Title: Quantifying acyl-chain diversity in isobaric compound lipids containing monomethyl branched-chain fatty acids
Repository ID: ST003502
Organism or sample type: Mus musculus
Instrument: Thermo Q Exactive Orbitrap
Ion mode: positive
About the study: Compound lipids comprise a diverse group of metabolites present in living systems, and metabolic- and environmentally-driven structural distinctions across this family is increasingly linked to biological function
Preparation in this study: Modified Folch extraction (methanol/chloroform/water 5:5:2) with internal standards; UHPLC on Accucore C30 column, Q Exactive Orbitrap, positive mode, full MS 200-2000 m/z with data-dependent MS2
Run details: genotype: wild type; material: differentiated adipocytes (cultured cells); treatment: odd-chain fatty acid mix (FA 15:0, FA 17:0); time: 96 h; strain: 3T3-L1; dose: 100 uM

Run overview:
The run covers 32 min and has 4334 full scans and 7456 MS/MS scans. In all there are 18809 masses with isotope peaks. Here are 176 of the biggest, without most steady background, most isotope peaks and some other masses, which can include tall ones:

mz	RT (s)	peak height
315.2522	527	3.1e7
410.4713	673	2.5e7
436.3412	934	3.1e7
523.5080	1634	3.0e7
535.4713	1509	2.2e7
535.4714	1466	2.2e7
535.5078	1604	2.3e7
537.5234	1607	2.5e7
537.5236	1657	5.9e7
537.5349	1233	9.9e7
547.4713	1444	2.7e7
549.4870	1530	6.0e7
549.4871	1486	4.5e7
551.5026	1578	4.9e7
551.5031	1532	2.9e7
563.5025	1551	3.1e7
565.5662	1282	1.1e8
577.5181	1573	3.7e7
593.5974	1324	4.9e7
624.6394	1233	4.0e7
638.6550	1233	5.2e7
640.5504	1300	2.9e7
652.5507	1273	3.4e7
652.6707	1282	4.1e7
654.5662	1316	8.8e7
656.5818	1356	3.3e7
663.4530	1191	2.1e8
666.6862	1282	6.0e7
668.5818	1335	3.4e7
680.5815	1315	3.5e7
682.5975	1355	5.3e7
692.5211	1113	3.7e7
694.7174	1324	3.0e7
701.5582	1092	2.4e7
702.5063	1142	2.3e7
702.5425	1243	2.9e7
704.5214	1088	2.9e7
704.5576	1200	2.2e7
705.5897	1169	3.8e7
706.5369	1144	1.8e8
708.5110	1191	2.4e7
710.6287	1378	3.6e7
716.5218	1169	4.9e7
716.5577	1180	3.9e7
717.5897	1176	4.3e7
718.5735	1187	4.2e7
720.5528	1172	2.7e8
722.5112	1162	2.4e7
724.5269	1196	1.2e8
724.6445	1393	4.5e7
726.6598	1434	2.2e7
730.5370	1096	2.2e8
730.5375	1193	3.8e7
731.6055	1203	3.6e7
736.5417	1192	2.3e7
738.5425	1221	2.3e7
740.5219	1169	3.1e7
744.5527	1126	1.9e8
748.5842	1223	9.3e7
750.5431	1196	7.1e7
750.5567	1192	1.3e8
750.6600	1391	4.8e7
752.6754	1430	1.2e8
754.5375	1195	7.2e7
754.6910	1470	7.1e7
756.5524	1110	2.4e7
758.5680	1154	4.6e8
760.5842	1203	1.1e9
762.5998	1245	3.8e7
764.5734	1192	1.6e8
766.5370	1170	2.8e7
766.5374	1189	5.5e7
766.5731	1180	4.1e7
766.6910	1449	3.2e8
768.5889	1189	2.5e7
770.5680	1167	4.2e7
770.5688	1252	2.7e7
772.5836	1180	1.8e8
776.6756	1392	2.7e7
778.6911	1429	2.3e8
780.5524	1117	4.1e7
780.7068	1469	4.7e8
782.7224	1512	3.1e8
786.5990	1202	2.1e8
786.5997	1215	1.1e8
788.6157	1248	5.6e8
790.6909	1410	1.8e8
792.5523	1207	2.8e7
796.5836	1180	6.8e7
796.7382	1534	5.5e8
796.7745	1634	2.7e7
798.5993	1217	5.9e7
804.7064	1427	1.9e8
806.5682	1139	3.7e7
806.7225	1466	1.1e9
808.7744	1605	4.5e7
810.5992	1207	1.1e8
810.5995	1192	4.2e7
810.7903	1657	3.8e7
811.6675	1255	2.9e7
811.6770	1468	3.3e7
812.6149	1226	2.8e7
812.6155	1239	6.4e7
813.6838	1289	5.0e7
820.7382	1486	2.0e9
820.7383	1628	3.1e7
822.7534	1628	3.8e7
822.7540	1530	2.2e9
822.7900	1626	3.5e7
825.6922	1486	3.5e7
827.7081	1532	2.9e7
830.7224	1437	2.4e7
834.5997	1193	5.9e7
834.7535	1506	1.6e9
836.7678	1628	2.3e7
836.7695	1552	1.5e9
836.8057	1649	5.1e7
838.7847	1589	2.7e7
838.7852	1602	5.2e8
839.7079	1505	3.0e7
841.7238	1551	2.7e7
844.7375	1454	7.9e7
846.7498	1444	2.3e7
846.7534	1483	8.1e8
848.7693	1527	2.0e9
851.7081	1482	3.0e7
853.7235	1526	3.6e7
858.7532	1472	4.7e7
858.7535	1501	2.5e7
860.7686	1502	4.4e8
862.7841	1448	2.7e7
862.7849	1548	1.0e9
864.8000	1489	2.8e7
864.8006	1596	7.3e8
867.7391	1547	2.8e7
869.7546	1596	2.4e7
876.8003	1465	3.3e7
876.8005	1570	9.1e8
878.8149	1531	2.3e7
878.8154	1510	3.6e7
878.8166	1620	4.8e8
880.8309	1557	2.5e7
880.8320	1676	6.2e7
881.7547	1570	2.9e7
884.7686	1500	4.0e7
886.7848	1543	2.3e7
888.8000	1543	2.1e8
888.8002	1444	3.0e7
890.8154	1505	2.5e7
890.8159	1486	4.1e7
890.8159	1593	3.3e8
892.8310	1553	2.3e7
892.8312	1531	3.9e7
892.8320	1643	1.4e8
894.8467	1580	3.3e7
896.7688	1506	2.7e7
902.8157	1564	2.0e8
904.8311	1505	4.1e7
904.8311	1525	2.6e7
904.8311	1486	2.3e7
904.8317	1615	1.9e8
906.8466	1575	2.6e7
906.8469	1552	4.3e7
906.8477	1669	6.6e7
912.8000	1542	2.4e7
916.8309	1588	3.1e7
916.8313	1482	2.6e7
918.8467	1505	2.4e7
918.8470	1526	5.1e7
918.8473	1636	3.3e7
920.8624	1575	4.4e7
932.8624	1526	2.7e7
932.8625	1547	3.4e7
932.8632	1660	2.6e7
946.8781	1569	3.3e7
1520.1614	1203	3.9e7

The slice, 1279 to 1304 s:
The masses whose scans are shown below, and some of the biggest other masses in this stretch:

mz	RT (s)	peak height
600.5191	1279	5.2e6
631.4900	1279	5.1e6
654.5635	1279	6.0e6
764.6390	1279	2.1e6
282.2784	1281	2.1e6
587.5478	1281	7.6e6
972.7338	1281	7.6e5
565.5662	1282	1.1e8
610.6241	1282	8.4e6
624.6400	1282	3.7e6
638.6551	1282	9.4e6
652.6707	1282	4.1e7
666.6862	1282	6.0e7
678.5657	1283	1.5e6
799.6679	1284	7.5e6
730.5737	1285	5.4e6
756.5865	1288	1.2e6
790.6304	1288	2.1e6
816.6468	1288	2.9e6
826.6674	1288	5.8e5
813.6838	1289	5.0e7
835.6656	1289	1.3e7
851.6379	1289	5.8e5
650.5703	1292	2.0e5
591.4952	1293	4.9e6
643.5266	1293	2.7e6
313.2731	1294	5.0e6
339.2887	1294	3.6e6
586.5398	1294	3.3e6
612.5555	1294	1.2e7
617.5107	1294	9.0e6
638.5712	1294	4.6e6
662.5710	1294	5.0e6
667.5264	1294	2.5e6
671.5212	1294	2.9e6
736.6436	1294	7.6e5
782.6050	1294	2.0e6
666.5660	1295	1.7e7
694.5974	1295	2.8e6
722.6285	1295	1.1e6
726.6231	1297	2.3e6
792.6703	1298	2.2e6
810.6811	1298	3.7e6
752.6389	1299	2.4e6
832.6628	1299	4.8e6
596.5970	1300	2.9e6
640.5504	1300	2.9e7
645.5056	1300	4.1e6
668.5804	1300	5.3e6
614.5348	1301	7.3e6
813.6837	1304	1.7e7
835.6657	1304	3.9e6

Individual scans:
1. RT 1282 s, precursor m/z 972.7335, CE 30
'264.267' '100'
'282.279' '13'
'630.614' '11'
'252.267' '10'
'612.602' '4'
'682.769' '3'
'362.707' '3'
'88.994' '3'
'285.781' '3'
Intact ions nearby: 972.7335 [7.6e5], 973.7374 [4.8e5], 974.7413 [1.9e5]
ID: Composition C54H102NO13+; not identified further.

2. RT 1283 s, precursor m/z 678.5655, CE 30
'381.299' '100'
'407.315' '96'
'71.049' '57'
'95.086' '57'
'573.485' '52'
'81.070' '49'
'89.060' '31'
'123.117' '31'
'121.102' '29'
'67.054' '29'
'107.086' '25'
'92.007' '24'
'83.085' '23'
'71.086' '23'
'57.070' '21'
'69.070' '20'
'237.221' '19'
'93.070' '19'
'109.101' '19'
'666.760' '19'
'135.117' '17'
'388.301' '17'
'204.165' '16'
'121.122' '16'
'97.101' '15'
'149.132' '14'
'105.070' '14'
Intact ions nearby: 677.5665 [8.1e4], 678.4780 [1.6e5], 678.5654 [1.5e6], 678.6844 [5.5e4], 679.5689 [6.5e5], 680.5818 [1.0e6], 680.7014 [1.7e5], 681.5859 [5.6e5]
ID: Ion C41H76NO6+, likely [M+NH4]+ of C41H72O6; structure open. (p = 0.95).
Peak formulas, by exact mass:
  57.070 C4H9+
  67.054 C5H7+
  69.070 C5H9+
  71.049 C4H7O+
  71.086 C5H11+
  81.070 C6H9+
  83.085 C6H11+
  93.070 C7H9+
  95.086 C7H11+
  97.101 C7H13+
  105.070 C8H9+
  107.086 C8H11+
  109.101 C8H13+
  121.102 C9H13+
  123.117 C9H15+
  135.117 C10H15+
  149.132 C11H17+
  237.221 C16H29O+
  381.299 C23H41O4+
  407.315 C25H43O4+
  573.485 C37H65O4+ (C4H11NO2 lost)

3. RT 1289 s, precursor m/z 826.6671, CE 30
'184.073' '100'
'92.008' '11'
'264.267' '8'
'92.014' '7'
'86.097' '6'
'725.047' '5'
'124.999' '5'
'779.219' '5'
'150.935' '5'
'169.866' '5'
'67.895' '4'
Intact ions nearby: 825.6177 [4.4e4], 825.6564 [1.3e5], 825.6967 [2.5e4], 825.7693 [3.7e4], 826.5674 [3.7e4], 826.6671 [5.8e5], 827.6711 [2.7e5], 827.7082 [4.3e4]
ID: ether phosphatidylcholine; PC O-40:3; C48H92NO7P; [M+H]+.
Peak formulas, by exact mass:
  86.097 C5H12N+
  124.999 C2H6O4P+
  184.073 C5H15NO4P+

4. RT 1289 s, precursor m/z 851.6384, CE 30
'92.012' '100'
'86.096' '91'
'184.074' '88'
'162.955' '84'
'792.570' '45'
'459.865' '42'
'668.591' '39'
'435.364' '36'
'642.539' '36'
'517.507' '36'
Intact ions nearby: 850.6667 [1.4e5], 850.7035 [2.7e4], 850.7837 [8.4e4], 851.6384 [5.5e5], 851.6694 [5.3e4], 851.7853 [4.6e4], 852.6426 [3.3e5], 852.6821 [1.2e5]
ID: Composition C47H93KN2O6P+; not identified further. Another ion of the same compound would help confirm this.

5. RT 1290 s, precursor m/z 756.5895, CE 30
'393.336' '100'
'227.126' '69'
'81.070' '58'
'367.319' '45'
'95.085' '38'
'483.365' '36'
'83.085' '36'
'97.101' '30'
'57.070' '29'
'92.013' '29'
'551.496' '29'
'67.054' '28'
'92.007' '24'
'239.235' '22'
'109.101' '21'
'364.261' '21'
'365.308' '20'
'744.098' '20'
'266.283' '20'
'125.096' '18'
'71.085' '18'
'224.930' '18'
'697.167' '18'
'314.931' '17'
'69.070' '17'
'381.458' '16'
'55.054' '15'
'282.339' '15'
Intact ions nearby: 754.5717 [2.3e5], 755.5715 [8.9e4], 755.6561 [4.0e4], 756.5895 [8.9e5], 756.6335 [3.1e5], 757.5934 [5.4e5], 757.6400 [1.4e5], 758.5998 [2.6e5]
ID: [M+H]+ of PE O-38:3, C43H82NO7P. (p = 0.94).
Peak formulas, by exact mass:
  55.054 C4H7+
  57.070 C4H9+
  67.054 C5H7+
  69.070 C5H9+
  71.085 C5H11+
  81.070 C6H9+
  83.085 C6H11+
  95.085 C7H11+
  97.101 C7H13+
  109.101 C8H13+
  125.096 C8H13O+
  266.283 C18H36N+
  364.261 C18H39NO4P+
  367.319 C23H43O3+
  393.336 C25H45O3+

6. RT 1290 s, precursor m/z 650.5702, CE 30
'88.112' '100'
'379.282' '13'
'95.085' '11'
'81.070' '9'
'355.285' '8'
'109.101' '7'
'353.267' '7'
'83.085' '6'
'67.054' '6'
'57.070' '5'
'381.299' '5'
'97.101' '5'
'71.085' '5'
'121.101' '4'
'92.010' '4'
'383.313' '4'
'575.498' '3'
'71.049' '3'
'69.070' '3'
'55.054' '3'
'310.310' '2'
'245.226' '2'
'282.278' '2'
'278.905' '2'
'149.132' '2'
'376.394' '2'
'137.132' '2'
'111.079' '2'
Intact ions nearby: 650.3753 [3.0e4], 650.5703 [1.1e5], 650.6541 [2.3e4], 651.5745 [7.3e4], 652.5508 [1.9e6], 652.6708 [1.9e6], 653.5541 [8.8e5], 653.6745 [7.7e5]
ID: Tentative composition C40H76NO5+. This spectrum alone may not be enough to confirm it. (p = 0.65).
Peak formulas, by exact mass:
  57.070 C4H9+
  67.054 C5H7+
  71.085 C5H11+
  81.070 C6H9+
  83.085 C6H11+
  95.085 C7H11+
  97.101 C7H13+
  109.101 C8H13+
  121.101 C9H13+
  353.267 C21H37O4+
  381.299 C23H41O4+

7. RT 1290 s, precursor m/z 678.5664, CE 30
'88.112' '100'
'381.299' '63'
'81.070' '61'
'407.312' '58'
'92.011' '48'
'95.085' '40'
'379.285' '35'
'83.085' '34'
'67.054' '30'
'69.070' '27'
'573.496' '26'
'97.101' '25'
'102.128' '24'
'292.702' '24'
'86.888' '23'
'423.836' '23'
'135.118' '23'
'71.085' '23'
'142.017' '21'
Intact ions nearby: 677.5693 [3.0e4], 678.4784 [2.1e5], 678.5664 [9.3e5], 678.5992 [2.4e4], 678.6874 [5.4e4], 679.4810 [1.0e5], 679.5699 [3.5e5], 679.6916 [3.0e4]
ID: Tentative composition C41H76NO6+. (p = 0.61).
Possible structures for C41H75NO6 [M+H]+ (probability):
  CCCCCCC=CCOC(=O)CCCCCCCC(CCCCCCCC(=O)OCC=CCCCCCC)OC(=O)CCCN(C)C: 13%
  something else: 87%
Peak formulas, by exact mass:
  67.054 C5H7+
  69.070 C5H9+
  71.085 C5H11+
  81.070 C6H9+
  83.085 C6H11+
  88.112 C5H14N+
  95.085 C7H11+
  97.101 C7H13+
  102.128 C6H16N+
  379.285 C23H39O4+
  381.299 C23H41O4+

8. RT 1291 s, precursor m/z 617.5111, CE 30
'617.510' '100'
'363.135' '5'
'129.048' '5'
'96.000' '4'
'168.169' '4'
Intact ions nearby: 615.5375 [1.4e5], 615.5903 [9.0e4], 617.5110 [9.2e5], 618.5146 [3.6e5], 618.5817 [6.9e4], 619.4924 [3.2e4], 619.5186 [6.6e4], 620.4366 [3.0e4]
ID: Composition C37H70NaO5+; not identified further. Another ion of the same compound would help confirm this.

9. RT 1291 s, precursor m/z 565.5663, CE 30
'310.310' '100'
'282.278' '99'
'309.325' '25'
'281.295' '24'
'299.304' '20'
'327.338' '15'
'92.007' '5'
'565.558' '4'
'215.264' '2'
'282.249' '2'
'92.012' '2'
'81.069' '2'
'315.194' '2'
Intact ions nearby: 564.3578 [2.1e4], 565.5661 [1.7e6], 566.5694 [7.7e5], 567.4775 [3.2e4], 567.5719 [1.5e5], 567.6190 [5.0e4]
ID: [M+H]+ of C36H72N2O2; a weak lead is N-[2-(hexadecanoylamino)ethyl]octadecanamide, CCCCCCCCCCCCCCCCCC(=O)NCCNC(=O)CCCCCCCCCCCCCCC or something close to it. (p = 0.64).
Peak formulas, by exact mass:
  281.295 C18H37N2+
  282.278 C18H36NO+
  299.304 C18H39N2O+
  309.325 C20H41N2+
  310.310 C20H40NO+
  565.558 C36H73N2O2+ precursor

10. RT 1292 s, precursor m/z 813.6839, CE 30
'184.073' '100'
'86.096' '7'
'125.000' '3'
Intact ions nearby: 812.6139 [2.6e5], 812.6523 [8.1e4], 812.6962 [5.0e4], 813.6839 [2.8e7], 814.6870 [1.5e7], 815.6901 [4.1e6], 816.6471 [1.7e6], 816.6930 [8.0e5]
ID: Elutes with scan 4, and together they fit one molecule, C47H93N2O6P, as [M+K]+ there and [M+H]+ here. [M+H]+ of SM 42:2;O2, C47H93N2O6P. (p = 0.98).
Peak formulas, by exact mass:
  86.096 C5H12N+
  184.073 C5H15NO4P+

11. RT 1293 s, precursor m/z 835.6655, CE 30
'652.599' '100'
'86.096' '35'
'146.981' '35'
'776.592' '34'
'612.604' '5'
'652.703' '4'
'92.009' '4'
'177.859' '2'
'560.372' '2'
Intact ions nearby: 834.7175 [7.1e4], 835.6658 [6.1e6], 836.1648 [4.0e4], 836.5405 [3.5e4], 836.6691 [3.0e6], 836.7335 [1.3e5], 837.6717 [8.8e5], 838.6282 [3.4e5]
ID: Appears at about the same time as scan 10, and together they fit one molecule, C47H93N2O6P, as [M+H]+ there and [M+Na]+ here. [M+Na]+ of SM 42:2;O2, C47H93N2O6P. (p = 0.96).
Peak formulas, by exact mass:
  86.096 C5H12N+
  146.981 C2H5NaO4P+
  612.604 C40H79NNaO+
  652.599 C42H79NNaO2+ (C5H14NO4P lost)
  776.592 C44H84NNaO6P+ (C3H9N lost)

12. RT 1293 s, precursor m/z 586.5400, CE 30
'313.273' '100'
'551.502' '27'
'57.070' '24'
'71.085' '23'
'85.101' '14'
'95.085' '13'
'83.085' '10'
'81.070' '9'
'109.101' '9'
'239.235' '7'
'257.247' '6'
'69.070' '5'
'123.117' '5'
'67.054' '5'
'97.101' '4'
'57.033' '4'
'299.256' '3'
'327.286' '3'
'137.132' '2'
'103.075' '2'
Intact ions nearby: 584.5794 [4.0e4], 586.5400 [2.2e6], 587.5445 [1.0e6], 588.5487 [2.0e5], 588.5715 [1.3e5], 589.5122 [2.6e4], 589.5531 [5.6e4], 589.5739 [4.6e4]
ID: Lipid: DG 16:0_16:0 (C35H68O5, [M+NH4]+). The spectrum gives chain length, not branching or attachment site.
Peak formulas, by exact mass:
  57.070 C4H9+
  67.054 C5H7+
  69.070 C5H9+
  71.085 C5H11+
  81.070 C6H9+
  83.085 C6H11+
  85.101 C6H13+
  95.085 C7H11+
  97.101 C7H13+
  109.101 C8H13+
  123.117 C9H15+
  239.235 C16H31O+
  257.247 C16H33O2+
  313.273 C19H37O3+
  551.502 C35H67O4+ (H2O + NH3 lost)

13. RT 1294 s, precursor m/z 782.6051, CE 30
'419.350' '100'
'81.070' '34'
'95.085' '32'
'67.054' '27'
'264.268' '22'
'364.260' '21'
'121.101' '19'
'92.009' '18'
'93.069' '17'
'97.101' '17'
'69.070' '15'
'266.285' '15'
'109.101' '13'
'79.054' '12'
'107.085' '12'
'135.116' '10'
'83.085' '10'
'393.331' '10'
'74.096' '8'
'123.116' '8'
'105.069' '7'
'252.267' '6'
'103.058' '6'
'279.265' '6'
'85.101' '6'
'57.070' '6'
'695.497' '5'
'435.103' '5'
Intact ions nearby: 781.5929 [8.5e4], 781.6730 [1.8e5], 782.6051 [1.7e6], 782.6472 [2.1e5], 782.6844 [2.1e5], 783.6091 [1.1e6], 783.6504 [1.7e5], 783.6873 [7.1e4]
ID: Composition C45H85NO7P+; not identified further. (p = 0.94). Class: Glycerophospholipids.
Peak formulas, by exact mass:
  57.070 C4H9+
  67.054 C5H7+
  69.070 C5H9+
  74.096 C4H12N+
  79.054 C6H7+
  81.070 C6H9+
  83.085 C6H11+
  85.101 C6H13+
  93.069 C7H9+
  95.085 C7H11+
  97.101 C7H13+
  105.069 C8H9+
  107.085 C8H11+
  109.101 C8H13+
  121.101 C9H13+
  123.116 C9H15+
  135.116 C10H15+
  252.267 C17H34N+
  264.268 C18H34N+
  364.260 C18H39NO4P+
  419.350 C27H47O3+
  695.497 C40H72O7P+ (C5H13N lost)

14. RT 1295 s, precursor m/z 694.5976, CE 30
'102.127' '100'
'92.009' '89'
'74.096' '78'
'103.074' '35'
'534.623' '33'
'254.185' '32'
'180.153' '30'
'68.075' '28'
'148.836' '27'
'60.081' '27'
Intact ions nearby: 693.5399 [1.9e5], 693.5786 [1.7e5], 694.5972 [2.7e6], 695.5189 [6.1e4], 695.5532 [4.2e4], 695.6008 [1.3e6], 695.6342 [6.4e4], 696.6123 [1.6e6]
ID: Tentative composition C42H80NO6+. A better scan would help confirm this. (p = 0.72).
Peak formulas, by exact mass:
  103.074 C5H11O2+

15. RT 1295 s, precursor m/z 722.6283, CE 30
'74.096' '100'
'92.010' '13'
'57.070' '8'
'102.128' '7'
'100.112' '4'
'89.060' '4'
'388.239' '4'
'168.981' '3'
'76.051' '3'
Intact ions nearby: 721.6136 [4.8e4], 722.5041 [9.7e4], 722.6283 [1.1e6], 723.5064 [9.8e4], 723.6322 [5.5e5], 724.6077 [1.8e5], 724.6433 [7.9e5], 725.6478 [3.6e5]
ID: Tentative composition C44H84NO6+. Another ion of the same compound would help confirm this. (p = 0.69).
Peak formulas, by exact mass:
  57.070 C4H9+
  74.096 C4H12N+
  100.112 C6H14N+
  102.128 C6H16N+

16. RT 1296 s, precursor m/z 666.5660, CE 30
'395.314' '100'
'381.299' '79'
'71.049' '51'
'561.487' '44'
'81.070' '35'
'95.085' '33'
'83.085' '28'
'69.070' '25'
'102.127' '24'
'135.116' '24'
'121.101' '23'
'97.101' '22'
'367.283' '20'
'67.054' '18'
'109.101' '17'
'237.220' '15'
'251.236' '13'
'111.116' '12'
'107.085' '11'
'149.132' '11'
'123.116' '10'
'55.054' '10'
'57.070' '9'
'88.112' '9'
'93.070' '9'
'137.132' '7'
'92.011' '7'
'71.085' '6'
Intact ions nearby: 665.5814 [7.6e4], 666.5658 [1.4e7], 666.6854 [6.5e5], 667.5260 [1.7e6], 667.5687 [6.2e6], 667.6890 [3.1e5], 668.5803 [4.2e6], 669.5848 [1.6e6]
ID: Composition C40H76NO6+; not identified further. (p = 0.98). Class: Glycerolipids.
Peak formulas, by exact mass:
  55.054 C4H7+
  57.070 C4H9+
  67.054 C5H7+
  69.070 C5H9+
  71.049 C4H7O+
  71.085 C5H11+
  81.070 C6H9+
  83.085 C6H11+
  93.070 C7H9+
  95.085 C7H11+
  97.101 C7H13+
  107.085 C8H11+
  109.101 C8H13+
  111.116 C8H15+
  121.101 C9H13+
  123.116 C9H15+
  135.116 C10H15+
  137.132 C10H17+
  149.132 C11H17+
  237.220 C16H29O+
  251.236 C17H31O+
  367.283 C22H39O4+
  381.299 C23H41O4+
  395.314 C24H43O4+
  561.487 C36H65O4+ (C4H11NO2 lost)

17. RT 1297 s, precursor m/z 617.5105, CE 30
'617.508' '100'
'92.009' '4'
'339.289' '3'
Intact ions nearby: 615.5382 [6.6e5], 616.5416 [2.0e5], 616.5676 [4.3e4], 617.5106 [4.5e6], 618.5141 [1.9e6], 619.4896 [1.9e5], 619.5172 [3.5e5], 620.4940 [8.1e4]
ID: Tentative composition C37H70NaO5+.
Peak formulas, by exact mass:
  339.289 C21H39O3+
  617.508 C37H70NaO5+ precursor

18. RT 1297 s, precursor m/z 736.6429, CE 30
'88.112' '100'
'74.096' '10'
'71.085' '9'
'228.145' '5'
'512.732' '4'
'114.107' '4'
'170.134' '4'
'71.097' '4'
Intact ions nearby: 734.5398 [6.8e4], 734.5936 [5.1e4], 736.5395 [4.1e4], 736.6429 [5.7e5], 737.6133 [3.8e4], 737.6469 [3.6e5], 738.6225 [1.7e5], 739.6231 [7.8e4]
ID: Tentative composition C45H86NO6+. A better scan would help confirm this. (p = 0.70).
Peak formulas, by exact mass:
  71.085 C5H11+

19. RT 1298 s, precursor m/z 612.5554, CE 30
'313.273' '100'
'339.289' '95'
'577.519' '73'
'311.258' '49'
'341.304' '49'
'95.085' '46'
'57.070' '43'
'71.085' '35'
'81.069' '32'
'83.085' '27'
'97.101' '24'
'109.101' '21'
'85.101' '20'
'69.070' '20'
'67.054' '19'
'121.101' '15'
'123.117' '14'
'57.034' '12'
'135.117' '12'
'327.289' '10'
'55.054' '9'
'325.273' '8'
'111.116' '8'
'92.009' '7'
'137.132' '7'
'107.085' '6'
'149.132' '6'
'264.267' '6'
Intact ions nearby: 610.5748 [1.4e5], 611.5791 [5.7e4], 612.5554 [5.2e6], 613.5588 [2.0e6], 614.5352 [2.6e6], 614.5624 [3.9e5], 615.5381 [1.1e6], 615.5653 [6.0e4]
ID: Fragments are those of a diacylglycerol. Mass fits DG 34:1, C37H70O5, as [M+NH4]+.
Peak formulas, by exact mass:
  55.054 C4H7+
  57.034 C3H5O+
  57.070 C4H9+
  67.054 C5H7+
  69.070 C5H9+
  71.085 C5H11+
  81.069 C6H9+
  83.085 C6H11+
  85.101 C6H13+
  95.085 C7H11+
  97.101 C7H13+
  107.085 C8H11+
  109.101 C8H13+
  111.116 C8H15+
  121.101 C9H13+
  123.117 C9H15+
  135.117 C10H15+
  137.132 C10H17+
  149.132 C11H17+
  264.267 C18H34N+
  311.258 C19H35O3+
  313.273 C19H37O3+
  325.273 C20H37O3+
  327.289 C20H39O3+
  339.289 C21H39O3+
  341.304 C21H41O3+
  577.519 C37H69O4+ (H2O + NH3 lost)

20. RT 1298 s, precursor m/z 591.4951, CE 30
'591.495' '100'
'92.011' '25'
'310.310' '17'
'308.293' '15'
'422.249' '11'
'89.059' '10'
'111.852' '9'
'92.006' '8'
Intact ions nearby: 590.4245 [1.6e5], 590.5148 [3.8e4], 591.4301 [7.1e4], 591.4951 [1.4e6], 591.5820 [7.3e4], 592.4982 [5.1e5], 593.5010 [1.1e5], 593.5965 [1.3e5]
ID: Elutes with scan 12, and together they fit one molecule, C35H68O5, as [M+NH4]+ there and [M+Na]+ here. The ion is then C35H68NaO5+.

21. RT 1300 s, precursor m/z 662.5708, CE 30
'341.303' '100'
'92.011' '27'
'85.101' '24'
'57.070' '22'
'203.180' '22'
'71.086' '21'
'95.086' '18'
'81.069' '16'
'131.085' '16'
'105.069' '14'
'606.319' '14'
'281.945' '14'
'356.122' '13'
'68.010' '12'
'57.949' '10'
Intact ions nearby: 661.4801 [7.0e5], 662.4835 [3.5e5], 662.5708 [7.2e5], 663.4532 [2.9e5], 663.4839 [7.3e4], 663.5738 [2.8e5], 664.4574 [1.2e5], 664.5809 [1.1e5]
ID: Tentative composition C41H76NO5+.
Peak formulas, by exact mass:
  57.070 C4H9+
  71.086 C5H11+
  81.069 C6H9+
  85.101 C6H13+
  95.086 C7H11+
  105.069 C8H9+
  131.085 C10H11+
  203.180 C15H23+
  341.303 C21H41O3+

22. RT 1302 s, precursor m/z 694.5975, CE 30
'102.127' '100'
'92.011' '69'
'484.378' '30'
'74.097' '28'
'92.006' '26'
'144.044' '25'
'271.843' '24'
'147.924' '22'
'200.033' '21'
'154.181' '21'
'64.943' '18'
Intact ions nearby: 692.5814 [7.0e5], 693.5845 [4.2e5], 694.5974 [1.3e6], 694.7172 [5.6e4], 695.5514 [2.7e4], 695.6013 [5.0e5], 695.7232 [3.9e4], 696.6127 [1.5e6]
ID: Low-mass fragments fit 102.127 C6H16N+, 74.097 C4H12N+. No confident formula. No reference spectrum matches.

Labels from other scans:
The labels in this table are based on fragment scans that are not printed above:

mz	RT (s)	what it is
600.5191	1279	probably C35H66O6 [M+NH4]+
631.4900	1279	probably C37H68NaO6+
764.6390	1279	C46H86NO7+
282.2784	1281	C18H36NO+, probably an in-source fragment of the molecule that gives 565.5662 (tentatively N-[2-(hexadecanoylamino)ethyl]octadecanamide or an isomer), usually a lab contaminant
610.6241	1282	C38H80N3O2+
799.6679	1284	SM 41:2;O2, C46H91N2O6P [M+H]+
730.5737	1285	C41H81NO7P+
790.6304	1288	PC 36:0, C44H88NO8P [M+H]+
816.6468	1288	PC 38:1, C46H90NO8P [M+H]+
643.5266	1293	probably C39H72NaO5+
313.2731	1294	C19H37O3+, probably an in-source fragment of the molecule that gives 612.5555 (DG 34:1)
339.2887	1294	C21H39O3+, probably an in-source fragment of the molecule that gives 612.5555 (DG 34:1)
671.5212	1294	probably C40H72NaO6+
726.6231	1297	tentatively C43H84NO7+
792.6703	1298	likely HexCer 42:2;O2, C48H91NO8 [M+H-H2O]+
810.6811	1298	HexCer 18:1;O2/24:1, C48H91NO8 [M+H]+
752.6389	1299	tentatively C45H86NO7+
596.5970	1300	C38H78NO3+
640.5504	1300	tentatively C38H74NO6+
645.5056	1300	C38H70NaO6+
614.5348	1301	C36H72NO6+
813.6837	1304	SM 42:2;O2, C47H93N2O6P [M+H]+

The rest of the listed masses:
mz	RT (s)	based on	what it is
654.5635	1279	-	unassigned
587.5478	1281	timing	probably [M+Na]+ of the molecule that gives 565.5662 (tentatively N-[2-(hexadecanoylamino)ethyl]octadecanamide or an isomer), usually a lab contaminant
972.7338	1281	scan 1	probably C54H102NO13+
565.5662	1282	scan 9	tentatively N-[2-(hexadecanoylamino)ethyl]octadecanamide or an isomer, C36H72N2O2 [M+H]+, usually a lab contaminant
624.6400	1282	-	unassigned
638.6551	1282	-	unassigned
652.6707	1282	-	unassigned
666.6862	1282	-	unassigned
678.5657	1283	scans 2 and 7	probably C41H72O6 [M+NH4]+
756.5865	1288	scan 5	PE O-38:3, C43H82NO7P [M+H]+
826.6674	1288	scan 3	PC O-40:3, C48H92NO7P [M+H]+
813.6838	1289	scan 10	SM 42:2;O2, C47H93N2O6P [M+H]+
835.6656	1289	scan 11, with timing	probably [M+Na]+ of the molecule that gives 813.6838 (SM 42:2;O2)
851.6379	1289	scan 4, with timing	probably [M+K]+ of the molecule that gives 813.6838 (SM 42:2;O2)
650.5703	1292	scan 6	tentatively C40H76NO5+
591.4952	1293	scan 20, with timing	probably [M+Na]+ of the molecule that gives 586.5398 (DG 16:0_16:0)
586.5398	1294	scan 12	DG 16:0_16:0, C35H68O5 [M+NH4]+
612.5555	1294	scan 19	DG 34:1, C37H70O5 [M+NH4]+
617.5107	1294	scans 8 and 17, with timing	probably [M+Na]+ of the molecule that gives 612.5555 (DG 34:1)
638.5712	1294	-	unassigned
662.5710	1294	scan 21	tentatively C41H76NO5+
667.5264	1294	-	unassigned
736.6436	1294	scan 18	tentatively C45H86NO6+
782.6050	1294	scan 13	C45H85NO7P+
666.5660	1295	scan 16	C40H76NO6+
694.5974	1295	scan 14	tentatively C42H80NO6+
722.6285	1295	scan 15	tentatively C44H84NO6+
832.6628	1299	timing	probably [M+Na]+ of the molecule that gives 810.6811 (HexCer 18:1;O2/24:1)
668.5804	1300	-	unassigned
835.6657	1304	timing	probably [M+Na]+ of the molecule that gives 813.6837 (SM 42:2;O2)

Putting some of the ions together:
- At 1282 s, 3 masses probably come from one molecule, tentatively N-[2-(hexadecanoylamino)ethyl]octadecanamide or an isomer (C36H72N2O2), usually a lab contaminant: 565.5662 [M+H]+, 587.5478 [M+Na]+ and 282.2784 fragment.
- At 1289 s, 3 masses probably come from one molecule, SM 42:2;O2 (C47H93N2O6P): 813.6838 [M+H]+, 835.6656 [M+Na]+ and 851.6379 [M+K]+.
- At 1294 s, 4 masses probably come from one molecule, DG 34:1 (C37H70O5): 612.5555 [M+NH4]+, 617.5107 [M+Na]+, 313.2731 fragment and 339.2887 fragment.
- At 1294 s, 2 masses probably come from one molecule, DG 16:0_16:0 (C35H68O5): 586.5398 [M+NH4]+ and 591.4952 [M+Na]+.
- At 1298 s, 2 masses probably come from one molecule, HexCer 18:1;O2/24:1 (C48H91NO8): 810.6811 [M+H]+ and 832.6628 [M+Na]+.
- At 1304 s, 2 masses probably come from one molecule, SM 42:2;O2 (C47H93N2O6P): 813.6837 [M+H]+ and 835.6657 [M+Na]+.